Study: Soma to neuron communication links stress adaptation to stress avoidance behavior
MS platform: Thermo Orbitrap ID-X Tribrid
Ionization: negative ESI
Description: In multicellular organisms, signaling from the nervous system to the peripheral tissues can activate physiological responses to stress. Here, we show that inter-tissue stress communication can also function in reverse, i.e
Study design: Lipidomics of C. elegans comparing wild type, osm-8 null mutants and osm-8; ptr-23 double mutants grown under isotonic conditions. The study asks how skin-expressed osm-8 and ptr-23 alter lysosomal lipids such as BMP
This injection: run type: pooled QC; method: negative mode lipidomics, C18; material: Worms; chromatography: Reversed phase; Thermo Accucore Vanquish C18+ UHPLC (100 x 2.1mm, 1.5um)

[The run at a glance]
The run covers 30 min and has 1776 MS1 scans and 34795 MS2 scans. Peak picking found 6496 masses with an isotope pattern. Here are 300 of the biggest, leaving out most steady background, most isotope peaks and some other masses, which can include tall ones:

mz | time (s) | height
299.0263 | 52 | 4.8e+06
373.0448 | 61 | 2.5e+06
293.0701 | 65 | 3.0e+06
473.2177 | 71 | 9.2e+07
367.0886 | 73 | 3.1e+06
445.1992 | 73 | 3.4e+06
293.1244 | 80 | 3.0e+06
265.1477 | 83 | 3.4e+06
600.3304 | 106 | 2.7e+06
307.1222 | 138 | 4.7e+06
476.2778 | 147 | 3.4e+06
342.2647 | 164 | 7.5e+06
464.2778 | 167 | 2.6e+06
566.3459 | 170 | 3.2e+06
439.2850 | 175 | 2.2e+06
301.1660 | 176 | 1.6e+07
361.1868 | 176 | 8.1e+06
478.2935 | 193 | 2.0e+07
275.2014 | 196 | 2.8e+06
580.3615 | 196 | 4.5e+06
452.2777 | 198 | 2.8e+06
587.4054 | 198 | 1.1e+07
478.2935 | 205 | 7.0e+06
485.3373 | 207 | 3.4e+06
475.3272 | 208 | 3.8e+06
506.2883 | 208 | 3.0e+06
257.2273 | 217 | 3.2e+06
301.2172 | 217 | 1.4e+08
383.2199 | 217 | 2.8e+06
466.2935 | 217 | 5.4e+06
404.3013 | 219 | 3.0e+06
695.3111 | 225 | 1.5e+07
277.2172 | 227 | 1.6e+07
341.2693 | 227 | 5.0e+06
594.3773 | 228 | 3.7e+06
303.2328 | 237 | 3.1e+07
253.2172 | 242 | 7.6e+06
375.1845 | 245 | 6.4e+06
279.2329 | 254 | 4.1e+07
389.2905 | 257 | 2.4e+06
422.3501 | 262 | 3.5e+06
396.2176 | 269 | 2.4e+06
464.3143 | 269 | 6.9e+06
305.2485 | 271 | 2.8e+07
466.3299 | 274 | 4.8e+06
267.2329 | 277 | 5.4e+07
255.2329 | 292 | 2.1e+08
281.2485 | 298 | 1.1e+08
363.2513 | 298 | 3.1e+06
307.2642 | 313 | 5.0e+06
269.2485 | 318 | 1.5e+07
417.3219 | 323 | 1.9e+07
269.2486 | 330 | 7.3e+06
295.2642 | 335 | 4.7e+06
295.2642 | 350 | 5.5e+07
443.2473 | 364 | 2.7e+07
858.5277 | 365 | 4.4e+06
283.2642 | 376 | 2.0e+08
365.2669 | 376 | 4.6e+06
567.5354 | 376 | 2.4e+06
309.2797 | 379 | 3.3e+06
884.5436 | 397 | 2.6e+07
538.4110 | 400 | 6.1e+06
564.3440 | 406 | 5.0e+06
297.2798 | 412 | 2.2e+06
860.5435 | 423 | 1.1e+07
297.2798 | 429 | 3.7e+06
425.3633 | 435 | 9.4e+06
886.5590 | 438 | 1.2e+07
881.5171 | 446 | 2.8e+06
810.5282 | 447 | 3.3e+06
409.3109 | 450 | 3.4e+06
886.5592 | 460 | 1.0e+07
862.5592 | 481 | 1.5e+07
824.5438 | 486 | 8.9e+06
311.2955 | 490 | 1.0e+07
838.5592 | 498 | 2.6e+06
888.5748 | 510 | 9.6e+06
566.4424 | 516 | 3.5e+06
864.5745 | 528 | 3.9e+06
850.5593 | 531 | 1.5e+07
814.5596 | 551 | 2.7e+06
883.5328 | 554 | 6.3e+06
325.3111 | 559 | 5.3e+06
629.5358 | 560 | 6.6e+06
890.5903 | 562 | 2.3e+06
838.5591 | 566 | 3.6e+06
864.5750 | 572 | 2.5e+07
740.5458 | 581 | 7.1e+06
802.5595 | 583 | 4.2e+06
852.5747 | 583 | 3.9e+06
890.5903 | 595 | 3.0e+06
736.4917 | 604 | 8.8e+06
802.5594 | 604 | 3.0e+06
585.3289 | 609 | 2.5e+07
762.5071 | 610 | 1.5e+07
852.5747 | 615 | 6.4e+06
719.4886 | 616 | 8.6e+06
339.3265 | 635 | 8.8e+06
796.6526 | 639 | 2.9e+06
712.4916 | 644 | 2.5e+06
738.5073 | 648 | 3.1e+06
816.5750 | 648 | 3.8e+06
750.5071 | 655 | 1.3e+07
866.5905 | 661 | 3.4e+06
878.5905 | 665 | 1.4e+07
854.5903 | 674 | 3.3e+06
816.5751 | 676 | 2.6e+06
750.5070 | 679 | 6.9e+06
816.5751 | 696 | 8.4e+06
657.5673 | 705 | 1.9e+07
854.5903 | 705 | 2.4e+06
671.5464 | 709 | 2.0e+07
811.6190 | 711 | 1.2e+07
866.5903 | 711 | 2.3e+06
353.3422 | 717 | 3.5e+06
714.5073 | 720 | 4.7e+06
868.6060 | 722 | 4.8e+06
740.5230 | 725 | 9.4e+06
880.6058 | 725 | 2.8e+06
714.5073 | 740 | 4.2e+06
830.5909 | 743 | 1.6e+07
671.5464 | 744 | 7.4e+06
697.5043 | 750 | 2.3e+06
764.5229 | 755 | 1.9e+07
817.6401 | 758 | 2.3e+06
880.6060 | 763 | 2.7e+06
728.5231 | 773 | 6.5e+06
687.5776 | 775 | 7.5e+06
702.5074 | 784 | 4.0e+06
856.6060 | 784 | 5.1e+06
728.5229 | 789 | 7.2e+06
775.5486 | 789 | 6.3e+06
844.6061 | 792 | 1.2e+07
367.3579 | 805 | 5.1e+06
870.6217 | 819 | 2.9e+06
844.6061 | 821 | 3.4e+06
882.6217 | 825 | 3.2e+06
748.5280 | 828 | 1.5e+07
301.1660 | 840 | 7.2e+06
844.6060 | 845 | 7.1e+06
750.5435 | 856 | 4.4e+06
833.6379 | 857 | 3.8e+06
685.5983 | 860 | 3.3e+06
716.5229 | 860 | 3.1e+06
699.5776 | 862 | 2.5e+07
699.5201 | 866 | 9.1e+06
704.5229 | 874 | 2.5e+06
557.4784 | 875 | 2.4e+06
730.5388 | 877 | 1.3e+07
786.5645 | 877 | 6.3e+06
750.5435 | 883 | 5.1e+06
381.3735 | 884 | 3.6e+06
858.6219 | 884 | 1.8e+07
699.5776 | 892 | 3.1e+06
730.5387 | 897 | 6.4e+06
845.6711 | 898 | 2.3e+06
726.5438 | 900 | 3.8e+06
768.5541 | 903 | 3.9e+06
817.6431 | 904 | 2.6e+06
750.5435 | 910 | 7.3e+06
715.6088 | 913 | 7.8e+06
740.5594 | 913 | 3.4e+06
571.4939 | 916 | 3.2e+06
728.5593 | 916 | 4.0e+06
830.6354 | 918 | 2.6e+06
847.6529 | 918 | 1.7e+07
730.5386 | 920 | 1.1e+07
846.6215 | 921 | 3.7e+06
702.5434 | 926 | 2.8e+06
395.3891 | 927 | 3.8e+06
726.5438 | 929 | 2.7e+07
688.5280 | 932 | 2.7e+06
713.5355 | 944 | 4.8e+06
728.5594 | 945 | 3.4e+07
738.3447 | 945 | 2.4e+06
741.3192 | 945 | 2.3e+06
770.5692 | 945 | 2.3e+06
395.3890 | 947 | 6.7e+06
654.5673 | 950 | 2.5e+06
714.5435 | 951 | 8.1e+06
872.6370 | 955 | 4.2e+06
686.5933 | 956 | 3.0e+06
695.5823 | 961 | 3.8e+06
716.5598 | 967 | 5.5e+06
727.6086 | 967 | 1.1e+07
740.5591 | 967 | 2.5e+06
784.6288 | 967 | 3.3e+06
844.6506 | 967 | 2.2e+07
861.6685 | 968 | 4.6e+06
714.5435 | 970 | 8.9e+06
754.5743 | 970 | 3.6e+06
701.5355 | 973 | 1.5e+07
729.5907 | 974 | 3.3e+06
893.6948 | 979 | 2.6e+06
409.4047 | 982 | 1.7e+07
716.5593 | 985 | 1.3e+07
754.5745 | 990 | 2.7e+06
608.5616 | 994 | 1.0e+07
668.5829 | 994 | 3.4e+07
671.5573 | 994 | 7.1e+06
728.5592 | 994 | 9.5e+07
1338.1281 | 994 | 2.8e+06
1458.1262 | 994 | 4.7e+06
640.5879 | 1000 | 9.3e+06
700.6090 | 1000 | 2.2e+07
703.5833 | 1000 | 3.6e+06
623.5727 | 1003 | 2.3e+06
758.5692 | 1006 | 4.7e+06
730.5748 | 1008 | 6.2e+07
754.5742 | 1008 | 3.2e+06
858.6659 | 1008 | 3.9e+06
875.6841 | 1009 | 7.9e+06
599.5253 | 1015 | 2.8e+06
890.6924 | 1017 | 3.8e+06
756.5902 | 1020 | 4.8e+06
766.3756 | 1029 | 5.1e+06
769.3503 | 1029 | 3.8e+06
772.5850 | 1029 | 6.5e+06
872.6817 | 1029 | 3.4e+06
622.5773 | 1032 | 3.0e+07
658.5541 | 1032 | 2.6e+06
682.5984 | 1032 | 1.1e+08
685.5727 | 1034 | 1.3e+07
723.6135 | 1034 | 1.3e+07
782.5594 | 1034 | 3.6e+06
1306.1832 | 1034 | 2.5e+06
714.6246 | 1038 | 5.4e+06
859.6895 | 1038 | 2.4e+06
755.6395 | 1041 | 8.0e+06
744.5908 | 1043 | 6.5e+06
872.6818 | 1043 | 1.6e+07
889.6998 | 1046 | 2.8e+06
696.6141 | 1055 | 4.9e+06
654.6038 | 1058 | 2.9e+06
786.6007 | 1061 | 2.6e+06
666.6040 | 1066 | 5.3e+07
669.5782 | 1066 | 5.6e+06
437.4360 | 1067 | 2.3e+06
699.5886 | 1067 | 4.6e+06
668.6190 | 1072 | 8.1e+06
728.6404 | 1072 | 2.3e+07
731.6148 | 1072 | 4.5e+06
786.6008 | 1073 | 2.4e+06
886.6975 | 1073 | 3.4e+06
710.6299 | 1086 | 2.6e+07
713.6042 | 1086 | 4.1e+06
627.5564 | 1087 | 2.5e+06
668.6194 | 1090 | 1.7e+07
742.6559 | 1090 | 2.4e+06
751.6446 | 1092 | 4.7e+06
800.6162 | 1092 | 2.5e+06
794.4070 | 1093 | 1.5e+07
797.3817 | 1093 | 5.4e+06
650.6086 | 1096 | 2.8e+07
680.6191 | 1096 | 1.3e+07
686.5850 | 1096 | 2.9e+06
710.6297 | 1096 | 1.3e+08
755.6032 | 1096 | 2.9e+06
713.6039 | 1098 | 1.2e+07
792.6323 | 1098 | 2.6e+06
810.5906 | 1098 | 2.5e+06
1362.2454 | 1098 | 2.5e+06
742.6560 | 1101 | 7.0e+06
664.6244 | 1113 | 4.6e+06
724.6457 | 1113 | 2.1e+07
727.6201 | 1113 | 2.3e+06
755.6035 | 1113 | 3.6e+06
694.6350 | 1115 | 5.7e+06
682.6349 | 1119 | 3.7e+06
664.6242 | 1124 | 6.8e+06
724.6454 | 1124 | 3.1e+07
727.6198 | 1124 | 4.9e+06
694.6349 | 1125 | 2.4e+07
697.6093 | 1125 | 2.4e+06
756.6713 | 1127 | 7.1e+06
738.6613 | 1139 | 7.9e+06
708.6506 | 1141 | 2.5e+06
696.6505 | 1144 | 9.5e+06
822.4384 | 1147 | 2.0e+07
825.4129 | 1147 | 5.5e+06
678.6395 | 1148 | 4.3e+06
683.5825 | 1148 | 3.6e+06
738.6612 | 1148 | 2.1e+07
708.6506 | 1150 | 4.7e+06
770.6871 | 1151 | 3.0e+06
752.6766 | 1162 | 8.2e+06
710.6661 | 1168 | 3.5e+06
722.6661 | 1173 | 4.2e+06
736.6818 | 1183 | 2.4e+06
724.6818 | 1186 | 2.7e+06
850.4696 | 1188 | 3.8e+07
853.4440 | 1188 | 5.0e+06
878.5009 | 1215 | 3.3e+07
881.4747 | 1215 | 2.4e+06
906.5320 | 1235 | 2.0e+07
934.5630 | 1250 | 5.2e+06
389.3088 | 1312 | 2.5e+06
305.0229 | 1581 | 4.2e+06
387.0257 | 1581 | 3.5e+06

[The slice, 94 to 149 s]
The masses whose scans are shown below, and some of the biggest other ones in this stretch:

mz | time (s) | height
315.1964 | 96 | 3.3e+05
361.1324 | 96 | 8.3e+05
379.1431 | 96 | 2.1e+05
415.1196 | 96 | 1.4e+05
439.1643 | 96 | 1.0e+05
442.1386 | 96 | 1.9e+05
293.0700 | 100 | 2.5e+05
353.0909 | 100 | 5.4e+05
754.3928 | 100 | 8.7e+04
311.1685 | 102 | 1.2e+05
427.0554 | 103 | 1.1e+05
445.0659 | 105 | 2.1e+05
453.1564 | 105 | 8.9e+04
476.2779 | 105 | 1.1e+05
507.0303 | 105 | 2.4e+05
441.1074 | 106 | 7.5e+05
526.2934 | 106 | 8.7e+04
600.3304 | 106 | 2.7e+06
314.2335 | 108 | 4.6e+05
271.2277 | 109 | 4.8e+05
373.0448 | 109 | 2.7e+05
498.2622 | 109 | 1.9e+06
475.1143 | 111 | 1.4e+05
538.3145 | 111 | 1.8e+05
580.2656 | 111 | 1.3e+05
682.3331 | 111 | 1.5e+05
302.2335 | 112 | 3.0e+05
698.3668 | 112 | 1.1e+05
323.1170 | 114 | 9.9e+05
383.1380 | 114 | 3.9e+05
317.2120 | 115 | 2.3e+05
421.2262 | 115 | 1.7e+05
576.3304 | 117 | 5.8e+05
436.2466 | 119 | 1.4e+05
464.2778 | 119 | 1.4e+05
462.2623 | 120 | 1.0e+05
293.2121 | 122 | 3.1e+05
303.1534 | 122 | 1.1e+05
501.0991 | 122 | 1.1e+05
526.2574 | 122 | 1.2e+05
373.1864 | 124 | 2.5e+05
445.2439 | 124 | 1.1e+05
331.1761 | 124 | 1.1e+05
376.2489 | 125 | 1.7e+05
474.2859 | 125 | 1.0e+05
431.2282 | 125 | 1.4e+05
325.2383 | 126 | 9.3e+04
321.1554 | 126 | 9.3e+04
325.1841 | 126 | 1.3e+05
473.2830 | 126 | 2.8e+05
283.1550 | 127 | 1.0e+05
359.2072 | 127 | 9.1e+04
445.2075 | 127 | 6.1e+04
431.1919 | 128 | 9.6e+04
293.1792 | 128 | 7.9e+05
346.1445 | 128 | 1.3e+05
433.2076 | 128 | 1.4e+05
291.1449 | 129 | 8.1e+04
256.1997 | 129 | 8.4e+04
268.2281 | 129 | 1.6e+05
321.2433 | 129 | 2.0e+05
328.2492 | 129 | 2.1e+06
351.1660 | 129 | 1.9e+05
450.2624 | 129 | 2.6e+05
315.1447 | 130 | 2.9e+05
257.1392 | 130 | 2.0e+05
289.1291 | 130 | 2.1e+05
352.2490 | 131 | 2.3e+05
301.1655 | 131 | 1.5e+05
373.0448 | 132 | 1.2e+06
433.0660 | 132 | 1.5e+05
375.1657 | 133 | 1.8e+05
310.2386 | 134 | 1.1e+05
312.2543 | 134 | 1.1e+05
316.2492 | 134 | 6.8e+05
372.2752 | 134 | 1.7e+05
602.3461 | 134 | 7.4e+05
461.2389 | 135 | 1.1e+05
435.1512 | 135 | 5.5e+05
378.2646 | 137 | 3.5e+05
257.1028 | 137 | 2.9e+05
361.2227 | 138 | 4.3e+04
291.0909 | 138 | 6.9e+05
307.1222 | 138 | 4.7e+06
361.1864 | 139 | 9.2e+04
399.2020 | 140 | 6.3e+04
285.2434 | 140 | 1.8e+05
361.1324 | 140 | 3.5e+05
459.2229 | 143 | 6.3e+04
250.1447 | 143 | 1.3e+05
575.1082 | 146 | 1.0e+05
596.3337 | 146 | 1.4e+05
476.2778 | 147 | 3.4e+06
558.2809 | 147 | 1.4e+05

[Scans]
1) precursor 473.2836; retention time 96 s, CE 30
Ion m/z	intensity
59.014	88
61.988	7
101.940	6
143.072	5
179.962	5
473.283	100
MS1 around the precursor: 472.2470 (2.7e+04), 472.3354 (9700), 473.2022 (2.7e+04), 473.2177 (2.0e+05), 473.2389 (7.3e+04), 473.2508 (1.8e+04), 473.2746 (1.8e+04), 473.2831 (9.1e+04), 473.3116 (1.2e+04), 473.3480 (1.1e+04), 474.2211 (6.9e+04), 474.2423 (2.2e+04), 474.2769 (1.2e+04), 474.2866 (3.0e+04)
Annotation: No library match. Tentative formulas, best first: C27H41N2O3S- 0.38. The spectrum may be mixed.

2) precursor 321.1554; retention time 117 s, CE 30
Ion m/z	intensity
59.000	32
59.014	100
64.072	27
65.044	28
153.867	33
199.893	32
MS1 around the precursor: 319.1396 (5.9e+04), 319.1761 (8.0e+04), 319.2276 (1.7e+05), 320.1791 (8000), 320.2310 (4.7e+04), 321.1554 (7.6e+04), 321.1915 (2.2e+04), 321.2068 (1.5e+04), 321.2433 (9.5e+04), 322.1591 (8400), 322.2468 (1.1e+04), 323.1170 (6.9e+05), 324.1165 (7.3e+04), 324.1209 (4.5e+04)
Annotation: Ion formula C14H25O8-; adduct and structure open. A better scan would help confirm this. The spectrum may be mixed.

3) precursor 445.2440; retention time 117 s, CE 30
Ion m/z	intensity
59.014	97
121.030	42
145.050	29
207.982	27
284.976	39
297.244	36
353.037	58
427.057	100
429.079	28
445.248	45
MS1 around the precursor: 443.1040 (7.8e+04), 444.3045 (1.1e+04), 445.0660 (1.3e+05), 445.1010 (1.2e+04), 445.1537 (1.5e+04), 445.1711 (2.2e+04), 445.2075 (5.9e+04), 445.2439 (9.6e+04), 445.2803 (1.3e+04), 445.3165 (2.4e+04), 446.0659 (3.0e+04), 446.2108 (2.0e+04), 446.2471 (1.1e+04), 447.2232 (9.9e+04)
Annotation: Ion formula probably C22H37O9-. A better scan would help confirm this. Some main peaks are unassigned, so the spectrum may be mixed. The spectrum may be mixed.

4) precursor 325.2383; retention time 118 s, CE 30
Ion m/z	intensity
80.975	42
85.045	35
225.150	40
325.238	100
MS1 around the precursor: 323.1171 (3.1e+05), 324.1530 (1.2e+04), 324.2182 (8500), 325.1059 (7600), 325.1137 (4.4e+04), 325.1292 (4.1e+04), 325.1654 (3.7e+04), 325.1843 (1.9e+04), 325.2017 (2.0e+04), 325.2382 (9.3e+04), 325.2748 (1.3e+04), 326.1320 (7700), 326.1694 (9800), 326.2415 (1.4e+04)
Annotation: Ion formula probably C19H33O4-. A better scan would help confirm this. The spectrum may be mixed.

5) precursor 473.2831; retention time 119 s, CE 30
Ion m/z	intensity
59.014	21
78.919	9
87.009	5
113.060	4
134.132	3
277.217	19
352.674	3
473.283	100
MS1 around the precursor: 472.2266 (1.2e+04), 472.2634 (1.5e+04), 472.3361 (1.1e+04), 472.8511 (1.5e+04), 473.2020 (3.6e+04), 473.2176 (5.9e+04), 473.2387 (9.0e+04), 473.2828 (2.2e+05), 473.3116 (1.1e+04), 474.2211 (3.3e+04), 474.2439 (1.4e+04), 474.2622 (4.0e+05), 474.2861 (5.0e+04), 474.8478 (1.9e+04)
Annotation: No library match. Formula: undetermined.

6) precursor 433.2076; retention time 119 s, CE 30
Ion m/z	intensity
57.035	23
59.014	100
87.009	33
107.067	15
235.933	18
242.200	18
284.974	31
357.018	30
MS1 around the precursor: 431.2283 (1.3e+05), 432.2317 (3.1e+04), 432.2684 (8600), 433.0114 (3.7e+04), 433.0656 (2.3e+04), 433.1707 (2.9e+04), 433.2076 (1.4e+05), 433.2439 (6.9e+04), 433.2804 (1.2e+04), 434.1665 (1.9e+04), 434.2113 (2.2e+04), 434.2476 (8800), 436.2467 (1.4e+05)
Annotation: Ion formula C20H33O10-; adduct and structure open. A better scan would help confirm this. (p = 0.95) The spectrum may be mixed.
Annotated peaks: 57.035: C3H5O-; 59.014: C2H3O2-; 87.009: C3H3O3-

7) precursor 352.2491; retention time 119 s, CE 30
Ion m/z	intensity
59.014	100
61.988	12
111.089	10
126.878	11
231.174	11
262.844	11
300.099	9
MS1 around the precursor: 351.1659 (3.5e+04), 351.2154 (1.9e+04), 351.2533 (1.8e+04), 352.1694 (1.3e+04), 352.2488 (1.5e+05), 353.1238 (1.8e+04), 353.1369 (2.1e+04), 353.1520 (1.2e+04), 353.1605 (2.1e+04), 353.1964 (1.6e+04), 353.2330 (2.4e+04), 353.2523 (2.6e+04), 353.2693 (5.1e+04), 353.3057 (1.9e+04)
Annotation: Ion formula probably C20H34NO4-. (p = 0.76).
Annotated peaks: 59.014: C2H3O2-

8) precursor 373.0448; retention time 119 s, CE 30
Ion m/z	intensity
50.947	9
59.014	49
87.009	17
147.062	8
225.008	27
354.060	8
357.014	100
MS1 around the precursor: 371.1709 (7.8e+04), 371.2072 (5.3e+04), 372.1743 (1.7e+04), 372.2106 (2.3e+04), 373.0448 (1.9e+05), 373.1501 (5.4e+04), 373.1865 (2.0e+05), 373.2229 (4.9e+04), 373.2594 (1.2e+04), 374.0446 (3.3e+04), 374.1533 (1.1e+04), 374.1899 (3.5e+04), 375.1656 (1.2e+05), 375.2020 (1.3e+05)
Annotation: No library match. Formula: undetermined. The spectrum may be mixed.

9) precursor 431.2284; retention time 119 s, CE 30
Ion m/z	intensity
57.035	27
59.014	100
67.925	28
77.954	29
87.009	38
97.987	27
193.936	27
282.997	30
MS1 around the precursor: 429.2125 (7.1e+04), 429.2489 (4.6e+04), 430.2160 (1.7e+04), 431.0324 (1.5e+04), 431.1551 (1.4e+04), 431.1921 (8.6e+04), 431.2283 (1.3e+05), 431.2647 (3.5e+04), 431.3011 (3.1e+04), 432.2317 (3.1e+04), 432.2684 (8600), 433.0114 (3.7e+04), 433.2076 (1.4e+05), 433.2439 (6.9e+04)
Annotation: Ion formula probably C21H35O9-. (p = 0.65) The spectrum may be mixed.
Annotated peaks: 57.035: C3H5O-; 59.014: C2H3O2-; 87.009: C3H3O3-

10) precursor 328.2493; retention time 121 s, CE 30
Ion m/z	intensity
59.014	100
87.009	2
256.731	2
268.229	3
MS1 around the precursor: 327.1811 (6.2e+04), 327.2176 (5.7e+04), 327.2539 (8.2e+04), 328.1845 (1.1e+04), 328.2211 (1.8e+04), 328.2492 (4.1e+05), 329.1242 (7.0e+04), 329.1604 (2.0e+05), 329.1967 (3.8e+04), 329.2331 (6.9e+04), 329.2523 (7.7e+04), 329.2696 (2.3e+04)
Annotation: Ion formula C18H34NO4-; adduct and structure open. (p = 0.99).
Annotated peaks: 59.014: C2H3O2-

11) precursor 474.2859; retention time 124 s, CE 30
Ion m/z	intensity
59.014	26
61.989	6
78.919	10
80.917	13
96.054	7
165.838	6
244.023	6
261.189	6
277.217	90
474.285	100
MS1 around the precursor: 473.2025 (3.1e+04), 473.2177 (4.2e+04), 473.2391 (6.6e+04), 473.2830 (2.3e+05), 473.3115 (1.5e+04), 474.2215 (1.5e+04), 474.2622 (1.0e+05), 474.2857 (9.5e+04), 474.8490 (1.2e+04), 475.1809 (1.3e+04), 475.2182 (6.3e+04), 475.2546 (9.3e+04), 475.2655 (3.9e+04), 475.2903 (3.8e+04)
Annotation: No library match. Tentative formulas, best first: C27H40NO6- 0.72. If right, neutral C27H41NO6, [M-H]-. Under C27H40NO6-: assigned product ions: 277.217 C18H29O2-, 59.014 C2H3O2-. The spectrum may be mixed.

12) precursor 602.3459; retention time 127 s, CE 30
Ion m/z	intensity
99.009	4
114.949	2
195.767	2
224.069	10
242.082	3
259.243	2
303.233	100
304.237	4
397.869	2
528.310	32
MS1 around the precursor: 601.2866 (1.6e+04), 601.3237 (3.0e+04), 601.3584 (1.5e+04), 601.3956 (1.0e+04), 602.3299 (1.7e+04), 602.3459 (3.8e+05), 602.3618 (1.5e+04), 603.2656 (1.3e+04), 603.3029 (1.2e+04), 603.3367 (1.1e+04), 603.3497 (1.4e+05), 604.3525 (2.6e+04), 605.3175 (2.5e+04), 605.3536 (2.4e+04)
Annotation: Likely the lipid LPC 20:4 (C28H50NO7P, [M+CH3COO]-). (p = 0.81).
Annotated peaks: 99.009: C4H3O3-; 224.069: C7H15NO5P-; 303.233: C20H31O2-; 528.310: C27H47NO7P- (loss of C3H6O2)

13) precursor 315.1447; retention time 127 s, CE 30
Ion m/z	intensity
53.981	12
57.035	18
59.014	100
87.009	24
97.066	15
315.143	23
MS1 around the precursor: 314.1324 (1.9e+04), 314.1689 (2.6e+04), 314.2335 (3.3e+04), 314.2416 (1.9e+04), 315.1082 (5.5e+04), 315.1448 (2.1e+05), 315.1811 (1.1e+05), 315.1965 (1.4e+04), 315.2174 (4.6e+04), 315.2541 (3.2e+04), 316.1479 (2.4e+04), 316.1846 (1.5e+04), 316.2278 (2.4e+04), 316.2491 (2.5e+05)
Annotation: Ion formula probably C15H23O7-. (p = 0.79) The spectrum may be mixed.
Annotated peaks: 57.035: C3H5O-; 59.014: C2H3O2-; 87.009: C3H3O3-; 97.066: C6H9O-; 315.143: precursor

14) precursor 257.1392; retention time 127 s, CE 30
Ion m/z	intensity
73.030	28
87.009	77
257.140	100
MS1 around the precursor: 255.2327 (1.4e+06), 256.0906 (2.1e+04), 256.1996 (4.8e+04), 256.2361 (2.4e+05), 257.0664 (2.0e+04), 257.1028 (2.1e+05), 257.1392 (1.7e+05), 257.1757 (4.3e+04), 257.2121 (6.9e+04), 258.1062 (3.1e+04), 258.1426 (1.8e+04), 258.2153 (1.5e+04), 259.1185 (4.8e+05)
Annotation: Ion formula C13H21O5-; adduct and structure open. A better scan would help confirm this. (p = 0.98) The spectrum may be mixed.
Annotated peaks: 73.030: C3H5O2-; 87.009: C3H3O3-; 257.140: precursor

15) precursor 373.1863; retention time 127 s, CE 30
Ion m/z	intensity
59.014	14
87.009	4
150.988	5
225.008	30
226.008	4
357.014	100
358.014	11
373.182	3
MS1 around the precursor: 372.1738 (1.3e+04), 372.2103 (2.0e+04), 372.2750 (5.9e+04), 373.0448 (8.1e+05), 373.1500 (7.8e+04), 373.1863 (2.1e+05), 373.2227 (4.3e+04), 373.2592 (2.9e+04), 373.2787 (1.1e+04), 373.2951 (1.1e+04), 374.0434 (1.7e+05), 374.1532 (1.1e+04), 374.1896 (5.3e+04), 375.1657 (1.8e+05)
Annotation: Ion formula C18H29O8-; adduct and structure open. A better scan would help confirm this. Some main peaks are unassigned, so the spectrum may be mixed. The spectrum may be mixed.

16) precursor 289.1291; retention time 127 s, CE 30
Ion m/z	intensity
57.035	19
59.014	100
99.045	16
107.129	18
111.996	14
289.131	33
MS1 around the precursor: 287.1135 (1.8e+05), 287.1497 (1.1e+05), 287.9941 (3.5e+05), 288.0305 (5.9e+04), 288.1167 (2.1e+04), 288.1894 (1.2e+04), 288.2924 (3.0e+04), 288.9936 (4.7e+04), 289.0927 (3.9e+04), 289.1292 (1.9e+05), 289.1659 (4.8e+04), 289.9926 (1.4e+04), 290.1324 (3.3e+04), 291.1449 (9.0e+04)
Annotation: Ion formula C13H21O7-; adduct and structure open. A better scan would help confirm this. (p = 0.92).
Annotated peaks: 57.035: C3H5O-; 59.014: C2H3O2-; 99.045: C5H7O2-; 289.131: precursor

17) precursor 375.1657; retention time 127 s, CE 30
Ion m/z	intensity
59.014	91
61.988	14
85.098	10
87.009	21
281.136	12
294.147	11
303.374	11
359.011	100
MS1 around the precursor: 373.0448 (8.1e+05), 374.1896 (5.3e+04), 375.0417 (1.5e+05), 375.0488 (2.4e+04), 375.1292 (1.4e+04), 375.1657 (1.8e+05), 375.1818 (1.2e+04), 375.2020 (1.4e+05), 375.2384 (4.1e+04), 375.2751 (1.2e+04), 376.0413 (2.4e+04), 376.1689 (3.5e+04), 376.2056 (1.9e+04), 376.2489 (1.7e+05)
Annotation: Ion formula probably C17H27O9-. A better scan would help confirm this. The spectrum may be mixed.

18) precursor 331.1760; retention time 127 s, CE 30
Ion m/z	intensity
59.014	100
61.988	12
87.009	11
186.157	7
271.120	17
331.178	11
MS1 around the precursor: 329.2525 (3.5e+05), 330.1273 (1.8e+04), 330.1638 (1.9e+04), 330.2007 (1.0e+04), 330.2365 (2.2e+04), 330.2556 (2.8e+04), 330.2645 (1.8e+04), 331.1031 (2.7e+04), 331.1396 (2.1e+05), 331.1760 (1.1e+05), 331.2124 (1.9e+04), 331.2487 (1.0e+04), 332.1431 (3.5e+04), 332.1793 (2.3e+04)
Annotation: Ion formula C16H27O7-; adduct and structure open. A better scan would help confirm this. (p = 0.96) The spectrum may be mixed.
Annotated peaks: 59.014: C2H3O2-; 87.009: C3H3O3-; 331.178: precursor

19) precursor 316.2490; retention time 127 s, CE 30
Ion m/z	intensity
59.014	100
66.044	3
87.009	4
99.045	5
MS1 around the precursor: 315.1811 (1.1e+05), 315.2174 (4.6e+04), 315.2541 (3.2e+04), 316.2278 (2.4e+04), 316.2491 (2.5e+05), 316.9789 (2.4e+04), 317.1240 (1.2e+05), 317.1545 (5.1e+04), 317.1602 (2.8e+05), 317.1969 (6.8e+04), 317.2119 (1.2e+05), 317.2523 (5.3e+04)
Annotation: Ion C17H34NO4-, likely [M-H]- of C17H35NO4; structure open. A better scan would help confirm this. (p = 0.89).
Annotated peaks: 59.014: C2H3O2-; 99.045: C5H7O2-

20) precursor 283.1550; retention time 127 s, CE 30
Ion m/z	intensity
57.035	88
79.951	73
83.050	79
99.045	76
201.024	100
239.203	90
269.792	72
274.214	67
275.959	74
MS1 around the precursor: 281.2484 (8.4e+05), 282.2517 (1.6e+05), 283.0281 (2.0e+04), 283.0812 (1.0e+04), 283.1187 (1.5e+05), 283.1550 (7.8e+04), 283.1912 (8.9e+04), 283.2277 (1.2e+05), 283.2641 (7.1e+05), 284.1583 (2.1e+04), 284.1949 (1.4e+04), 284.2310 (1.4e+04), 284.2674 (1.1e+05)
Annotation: Ion formula C15H23O5-; adduct and structure open. A better scan would help confirm this. The spectrum may be mixed.

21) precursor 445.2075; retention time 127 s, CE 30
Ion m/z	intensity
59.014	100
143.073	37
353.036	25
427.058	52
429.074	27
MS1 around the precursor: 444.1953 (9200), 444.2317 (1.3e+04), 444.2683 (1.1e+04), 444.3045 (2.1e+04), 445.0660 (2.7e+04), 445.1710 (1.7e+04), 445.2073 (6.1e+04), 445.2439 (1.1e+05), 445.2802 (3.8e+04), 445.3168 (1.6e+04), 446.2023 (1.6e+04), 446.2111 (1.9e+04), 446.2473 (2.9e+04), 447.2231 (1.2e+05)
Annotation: Ion formula C21H33O10-; adduct and structure open. This ion alone may not settle the call. The spectrum may be mixed.

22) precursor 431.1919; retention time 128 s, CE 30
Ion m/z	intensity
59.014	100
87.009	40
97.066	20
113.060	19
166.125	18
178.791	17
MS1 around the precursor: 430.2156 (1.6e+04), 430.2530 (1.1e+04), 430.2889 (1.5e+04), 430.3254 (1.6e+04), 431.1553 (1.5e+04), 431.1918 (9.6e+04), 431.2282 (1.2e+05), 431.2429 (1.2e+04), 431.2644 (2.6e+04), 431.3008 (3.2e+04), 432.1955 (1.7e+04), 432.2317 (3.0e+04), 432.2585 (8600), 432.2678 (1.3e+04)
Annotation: Ion formula probably C20H31O10-. (p = 0.83) The spectrum may be mixed.
Annotated peaks: 59.014: C2H3O2-; 87.009: C3H3O3-; 97.066: C6H9O-; 113.060: C6H9O2-

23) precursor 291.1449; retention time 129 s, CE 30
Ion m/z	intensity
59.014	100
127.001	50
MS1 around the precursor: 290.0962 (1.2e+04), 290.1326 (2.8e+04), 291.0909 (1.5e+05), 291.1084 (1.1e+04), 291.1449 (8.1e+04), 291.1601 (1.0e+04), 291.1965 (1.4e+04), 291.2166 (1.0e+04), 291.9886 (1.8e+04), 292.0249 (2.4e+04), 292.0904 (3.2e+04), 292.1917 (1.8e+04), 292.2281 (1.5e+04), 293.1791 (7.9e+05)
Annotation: Ion formula C13H23O7-; adduct and structure open. This ion alone may not settle the call. (p = 0.98).
Annotated peaks: 59.014: C2H3O2-

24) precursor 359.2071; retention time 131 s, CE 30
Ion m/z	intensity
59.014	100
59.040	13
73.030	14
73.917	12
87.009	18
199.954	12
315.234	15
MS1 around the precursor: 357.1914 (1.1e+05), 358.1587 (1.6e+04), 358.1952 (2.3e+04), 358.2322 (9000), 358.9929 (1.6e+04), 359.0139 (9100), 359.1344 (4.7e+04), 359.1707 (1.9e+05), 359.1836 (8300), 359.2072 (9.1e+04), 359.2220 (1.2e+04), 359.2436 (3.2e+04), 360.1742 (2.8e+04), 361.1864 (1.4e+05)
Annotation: Ion formula C18H31O7-; adduct and structure open. (p = 0.94).
Annotated peaks: 59.014: C2H3O2-; 73.030: C3H5O2-; 87.009: C3H3O3-

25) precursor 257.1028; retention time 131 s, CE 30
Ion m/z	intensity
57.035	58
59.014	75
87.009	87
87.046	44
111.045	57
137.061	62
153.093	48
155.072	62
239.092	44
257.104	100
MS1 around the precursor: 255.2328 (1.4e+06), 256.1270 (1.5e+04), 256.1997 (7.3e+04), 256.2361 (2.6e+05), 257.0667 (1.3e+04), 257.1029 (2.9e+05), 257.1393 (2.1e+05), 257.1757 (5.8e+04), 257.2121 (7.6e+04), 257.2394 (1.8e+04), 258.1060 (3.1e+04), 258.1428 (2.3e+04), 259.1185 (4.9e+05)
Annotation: Ion formula C12H17O6-; adduct and structure open. (p = 0.99).
Annotated peaks: 57.035: C3H5O-; 59.014: C2H3O2-; 87.009: C3H3O3-; 87.046: C4H7O2-; 111.045: C6H7O2-; 137.061: C8H9O2-; 153.093: C9H13O2-; 155.072: C8H11O3-; 239.092: C12H15O5- (loss of H2O); 257.104: precursor

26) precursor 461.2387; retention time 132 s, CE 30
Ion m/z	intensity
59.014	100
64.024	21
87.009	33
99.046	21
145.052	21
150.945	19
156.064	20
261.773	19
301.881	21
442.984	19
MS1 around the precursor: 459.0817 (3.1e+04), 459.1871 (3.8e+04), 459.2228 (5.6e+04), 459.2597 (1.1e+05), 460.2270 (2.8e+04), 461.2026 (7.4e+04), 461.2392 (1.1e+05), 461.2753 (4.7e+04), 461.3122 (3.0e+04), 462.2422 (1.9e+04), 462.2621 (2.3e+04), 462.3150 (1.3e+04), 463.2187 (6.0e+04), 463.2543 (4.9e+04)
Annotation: Ion formula C22H37O10-; adduct and structure open. (p = 0.95).
Annotated peaks: 59.014: C2H3O2-; 87.009: C3H3O3-; 99.046: C5H7O2-

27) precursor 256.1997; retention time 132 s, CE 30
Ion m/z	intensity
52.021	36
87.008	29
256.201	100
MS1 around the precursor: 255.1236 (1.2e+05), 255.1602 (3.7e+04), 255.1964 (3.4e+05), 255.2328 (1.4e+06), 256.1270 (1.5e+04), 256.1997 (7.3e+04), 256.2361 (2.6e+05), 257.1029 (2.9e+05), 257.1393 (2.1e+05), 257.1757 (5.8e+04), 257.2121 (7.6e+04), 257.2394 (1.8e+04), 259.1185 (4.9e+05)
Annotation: Ion formula C15H27O3-; adduct and structure open. The selected precursor is its M+1 isotope peak. The spectrum may be mixed.

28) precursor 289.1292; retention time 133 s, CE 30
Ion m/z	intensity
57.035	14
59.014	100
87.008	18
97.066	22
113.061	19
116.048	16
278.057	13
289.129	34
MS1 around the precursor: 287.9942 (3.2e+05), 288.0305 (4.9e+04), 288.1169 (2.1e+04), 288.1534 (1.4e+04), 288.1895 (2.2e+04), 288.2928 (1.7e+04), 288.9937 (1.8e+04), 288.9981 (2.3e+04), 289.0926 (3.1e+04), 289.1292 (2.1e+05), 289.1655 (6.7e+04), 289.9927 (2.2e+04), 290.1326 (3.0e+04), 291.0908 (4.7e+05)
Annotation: Ion formula probably C13H21O7-. (p = 0.82).
Annotated peaks: 57.035: C3H5O-; 59.014: C2H3O2-; 87.008: C3H3O3-; 97.066: C6H9O-; 113.061: C6H9O2-; 289.129: precursor

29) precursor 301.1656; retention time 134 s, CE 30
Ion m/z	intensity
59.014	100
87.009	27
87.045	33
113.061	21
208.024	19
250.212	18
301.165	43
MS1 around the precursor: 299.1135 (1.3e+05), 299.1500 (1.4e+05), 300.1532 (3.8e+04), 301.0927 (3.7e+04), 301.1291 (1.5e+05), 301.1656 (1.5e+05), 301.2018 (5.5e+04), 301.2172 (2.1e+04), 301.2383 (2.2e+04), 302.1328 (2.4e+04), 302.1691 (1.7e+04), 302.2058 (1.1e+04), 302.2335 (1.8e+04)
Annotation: Ion formula C15H25O6-; adduct and structure open. (p = 0.99).
Annotated peaks: 59.014: C2H3O2-; 87.009: C3H3O3-; 87.045: C4H7O2-; 113.061: C6H9O2-; 301.165: precursor

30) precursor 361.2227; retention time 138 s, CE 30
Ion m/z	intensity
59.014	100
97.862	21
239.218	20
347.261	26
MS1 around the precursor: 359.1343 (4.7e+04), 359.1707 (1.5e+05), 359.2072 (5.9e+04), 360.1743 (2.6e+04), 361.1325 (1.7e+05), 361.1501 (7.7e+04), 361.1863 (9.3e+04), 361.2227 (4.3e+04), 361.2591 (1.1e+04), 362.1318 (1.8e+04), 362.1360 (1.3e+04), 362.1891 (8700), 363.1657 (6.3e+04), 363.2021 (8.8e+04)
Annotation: Ion formula C18H33O7-; adduct and structure open. (p = 0.94).
Annotated peaks: 59.014: C2H3O2-

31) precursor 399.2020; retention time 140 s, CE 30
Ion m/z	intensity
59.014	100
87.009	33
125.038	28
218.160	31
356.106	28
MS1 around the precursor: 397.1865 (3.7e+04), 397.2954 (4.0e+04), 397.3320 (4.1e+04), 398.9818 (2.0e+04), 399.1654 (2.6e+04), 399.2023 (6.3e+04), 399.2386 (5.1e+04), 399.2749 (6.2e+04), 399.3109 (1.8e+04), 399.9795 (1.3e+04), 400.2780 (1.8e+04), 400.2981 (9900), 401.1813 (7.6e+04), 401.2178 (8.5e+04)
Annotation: Ion formula C20H31O8-; adduct and structure open. (p = 0.93).
Annotated peaks: 59.014: C2H3O2-; 87.009: C3H3O3-

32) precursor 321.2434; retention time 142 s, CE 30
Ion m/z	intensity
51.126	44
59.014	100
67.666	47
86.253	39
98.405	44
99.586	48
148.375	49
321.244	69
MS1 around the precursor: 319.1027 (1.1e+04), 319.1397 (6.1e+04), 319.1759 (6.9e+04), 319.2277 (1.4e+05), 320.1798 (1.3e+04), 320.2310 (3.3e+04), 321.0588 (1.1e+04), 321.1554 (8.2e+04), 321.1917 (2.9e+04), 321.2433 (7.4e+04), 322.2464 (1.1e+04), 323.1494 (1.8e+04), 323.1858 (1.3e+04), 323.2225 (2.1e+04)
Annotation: Ion formula C20H33O3-; adduct and structure open. A better scan would help confirm this. Some main peaks are unassigned, so the spectrum may be mixed. The spectrum may be mixed.

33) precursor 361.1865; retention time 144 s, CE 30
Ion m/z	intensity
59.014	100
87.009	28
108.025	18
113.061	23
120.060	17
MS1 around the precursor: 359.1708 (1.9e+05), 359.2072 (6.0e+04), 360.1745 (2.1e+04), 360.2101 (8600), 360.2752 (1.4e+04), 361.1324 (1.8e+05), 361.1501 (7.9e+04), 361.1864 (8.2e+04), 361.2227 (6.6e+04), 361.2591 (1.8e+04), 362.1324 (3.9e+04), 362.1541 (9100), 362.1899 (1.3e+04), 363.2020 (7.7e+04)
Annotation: Ion formula C17H29O8-; adduct and structure open. (p = 0.94).
Annotated peaks: 59.014: C2H3O2-; 87.009: C3H3O3-; 113.061: C6H9O2-

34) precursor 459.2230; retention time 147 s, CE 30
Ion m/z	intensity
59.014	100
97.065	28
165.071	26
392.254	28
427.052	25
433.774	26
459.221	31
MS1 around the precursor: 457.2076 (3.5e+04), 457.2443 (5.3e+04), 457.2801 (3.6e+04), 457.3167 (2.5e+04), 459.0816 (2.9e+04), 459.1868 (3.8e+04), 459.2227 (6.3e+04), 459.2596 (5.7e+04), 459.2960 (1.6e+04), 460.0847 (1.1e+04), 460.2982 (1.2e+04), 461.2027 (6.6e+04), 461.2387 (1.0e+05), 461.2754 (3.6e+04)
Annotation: Ion formula C22H35O10-; adduct and structure open. This ion alone may not settle the call. (p = 0.94).
Annotated peaks: 59.014: C2H3O2-; 97.065: C6H9O-; 165.071: C13H9-; 459.221: precursor

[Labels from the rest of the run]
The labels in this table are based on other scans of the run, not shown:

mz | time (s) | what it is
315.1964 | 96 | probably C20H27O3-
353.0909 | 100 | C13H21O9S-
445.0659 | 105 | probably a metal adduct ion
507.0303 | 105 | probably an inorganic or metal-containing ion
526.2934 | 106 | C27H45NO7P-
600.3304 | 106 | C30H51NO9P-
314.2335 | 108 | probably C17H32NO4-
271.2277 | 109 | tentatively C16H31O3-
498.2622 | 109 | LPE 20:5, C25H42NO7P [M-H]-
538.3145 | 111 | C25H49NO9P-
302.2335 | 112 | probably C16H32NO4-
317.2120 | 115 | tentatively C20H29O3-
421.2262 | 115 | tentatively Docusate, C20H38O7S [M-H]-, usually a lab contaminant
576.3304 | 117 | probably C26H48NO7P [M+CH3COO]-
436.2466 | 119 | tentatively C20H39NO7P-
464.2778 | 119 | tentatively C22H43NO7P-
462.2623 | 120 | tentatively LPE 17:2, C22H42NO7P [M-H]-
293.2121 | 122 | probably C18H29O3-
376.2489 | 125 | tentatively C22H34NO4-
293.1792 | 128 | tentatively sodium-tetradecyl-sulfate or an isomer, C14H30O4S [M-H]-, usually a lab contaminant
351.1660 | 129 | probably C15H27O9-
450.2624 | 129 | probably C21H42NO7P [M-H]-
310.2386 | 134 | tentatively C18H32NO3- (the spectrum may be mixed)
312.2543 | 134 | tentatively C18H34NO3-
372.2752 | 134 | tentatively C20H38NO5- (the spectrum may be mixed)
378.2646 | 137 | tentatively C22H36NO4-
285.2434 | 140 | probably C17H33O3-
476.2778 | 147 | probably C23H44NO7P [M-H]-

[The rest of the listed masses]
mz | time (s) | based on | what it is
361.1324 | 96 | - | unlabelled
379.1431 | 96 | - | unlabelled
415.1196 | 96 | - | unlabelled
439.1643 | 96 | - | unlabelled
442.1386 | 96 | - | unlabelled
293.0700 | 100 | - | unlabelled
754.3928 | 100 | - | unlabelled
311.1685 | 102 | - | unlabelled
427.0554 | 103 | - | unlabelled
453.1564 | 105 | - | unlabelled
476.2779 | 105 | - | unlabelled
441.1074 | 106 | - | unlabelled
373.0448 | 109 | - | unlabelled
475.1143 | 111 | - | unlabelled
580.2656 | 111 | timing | probably [M-H+CH3COONa]- of the molecule that gives 498.2622 (LPE 20:5)
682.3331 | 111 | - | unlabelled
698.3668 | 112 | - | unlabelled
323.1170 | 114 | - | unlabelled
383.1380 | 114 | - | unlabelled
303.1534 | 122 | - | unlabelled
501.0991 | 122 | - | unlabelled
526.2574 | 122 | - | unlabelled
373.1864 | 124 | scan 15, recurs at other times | probably C18H29O8- (the spectrum may be mixed) (perhaps background, or a peak's tail)
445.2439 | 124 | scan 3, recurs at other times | tentatively C22H37O9- (the spectrum may be mixed) (perhaps background, or a peak's tail)
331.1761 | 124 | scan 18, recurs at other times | probably C16H27O7- (the spectrum may be mixed) (perhaps background, or a peak's tail)
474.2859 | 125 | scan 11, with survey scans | probably an isotope peak of 473.2830
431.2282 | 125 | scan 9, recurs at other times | tentatively C21H35O9- (the spectrum may be mixed) (perhaps background, or a peak's tail)
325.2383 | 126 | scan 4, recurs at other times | tentatively C19H33O4- (the spectrum may be mixed) (perhaps background, or a peak's tail)
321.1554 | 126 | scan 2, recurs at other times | probably C14H25O8- (the spectrum may be mixed) (perhaps background, or a peak's tail)
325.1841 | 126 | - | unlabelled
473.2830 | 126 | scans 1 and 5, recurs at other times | unlabelled (perhaps background, or a peak's tail)
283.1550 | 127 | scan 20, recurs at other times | probably C15H23O5- (the spectrum may be mixed) (perhaps background, or a peak's tail)
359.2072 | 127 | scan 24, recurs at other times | C18H31O7- (perhaps background, or a peak's tail)
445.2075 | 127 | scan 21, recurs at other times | probably C21H33O10- (the spectrum may be mixed) (perhaps background, or a peak's tail)
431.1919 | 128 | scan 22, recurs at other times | tentatively C20H31O10- (the spectrum may be mixed) (perhaps background, or a peak's tail)
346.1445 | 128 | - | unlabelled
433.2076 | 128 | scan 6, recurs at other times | probably C20H33O10- (the spectrum may be mixed) (perhaps background, or a peak's tail)
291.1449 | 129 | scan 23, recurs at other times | probably C13H23O7- (perhaps background, or a peak's tail)
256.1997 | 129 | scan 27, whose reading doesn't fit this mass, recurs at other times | unlabelled (perhaps background, or a peak's tail)
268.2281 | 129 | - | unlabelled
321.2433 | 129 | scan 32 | probably C20H33O3- (the spectrum may be mixed)
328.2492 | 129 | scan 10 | C18H34NO4-
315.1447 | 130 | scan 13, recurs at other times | tentatively C15H23O7- (the spectrum may be mixed) (perhaps background, or a peak's tail)
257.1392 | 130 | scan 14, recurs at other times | probably C13H21O5- (the spectrum may be mixed) (perhaps background, or a peak's tail)
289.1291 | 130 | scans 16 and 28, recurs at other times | probably C13H21O7- (perhaps background, or a peak's tail)
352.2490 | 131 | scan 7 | tentatively C20H34NO4-
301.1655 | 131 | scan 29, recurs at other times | C15H25O6- (perhaps background, or a peak's tail)
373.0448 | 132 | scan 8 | unlabelled
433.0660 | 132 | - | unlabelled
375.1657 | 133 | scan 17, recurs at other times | tentatively C17H27O9- (the spectrum may be mixed) (perhaps background, or a peak's tail)
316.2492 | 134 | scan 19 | probably C17H35NO4 [M-H]-
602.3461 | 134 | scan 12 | likely LPC 20:4, C28H50NO7P [M+CH3COO]-
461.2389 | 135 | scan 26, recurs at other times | C22H37O10- (perhaps background, or a peak's tail)
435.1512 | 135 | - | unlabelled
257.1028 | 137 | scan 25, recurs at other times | C12H17O6- (perhaps background, or a peak's tail)
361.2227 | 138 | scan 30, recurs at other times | C18H33O7- (perhaps background, or a peak's tail)
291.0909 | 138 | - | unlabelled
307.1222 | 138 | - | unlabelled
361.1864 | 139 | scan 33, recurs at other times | C17H29O8- (perhaps background, or a peak's tail)
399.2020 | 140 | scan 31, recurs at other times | C20H31O8- (perhaps background, or a peak's tail)
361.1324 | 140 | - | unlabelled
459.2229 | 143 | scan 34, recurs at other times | probably C22H35O10- (perhaps background, or a peak's tail)
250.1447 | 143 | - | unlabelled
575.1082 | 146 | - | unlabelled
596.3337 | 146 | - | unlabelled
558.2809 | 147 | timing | probably [M-H+CH3COONa]- of the molecule that gives 476.2778 (C23H44NO7P)

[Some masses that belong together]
- At 109 s, 2 masses probably come from one molecule, LPE 20:5 (C25H42NO7P): 498.2622 [M-H]- and 580.2656 [M-H+CH3COONa]-.
- At 147 s, 2 masses probably come from one molecule, C23H44NO7P: 476.2778 [M-H]- and 558.2809 [M-H+CH3COONa]-.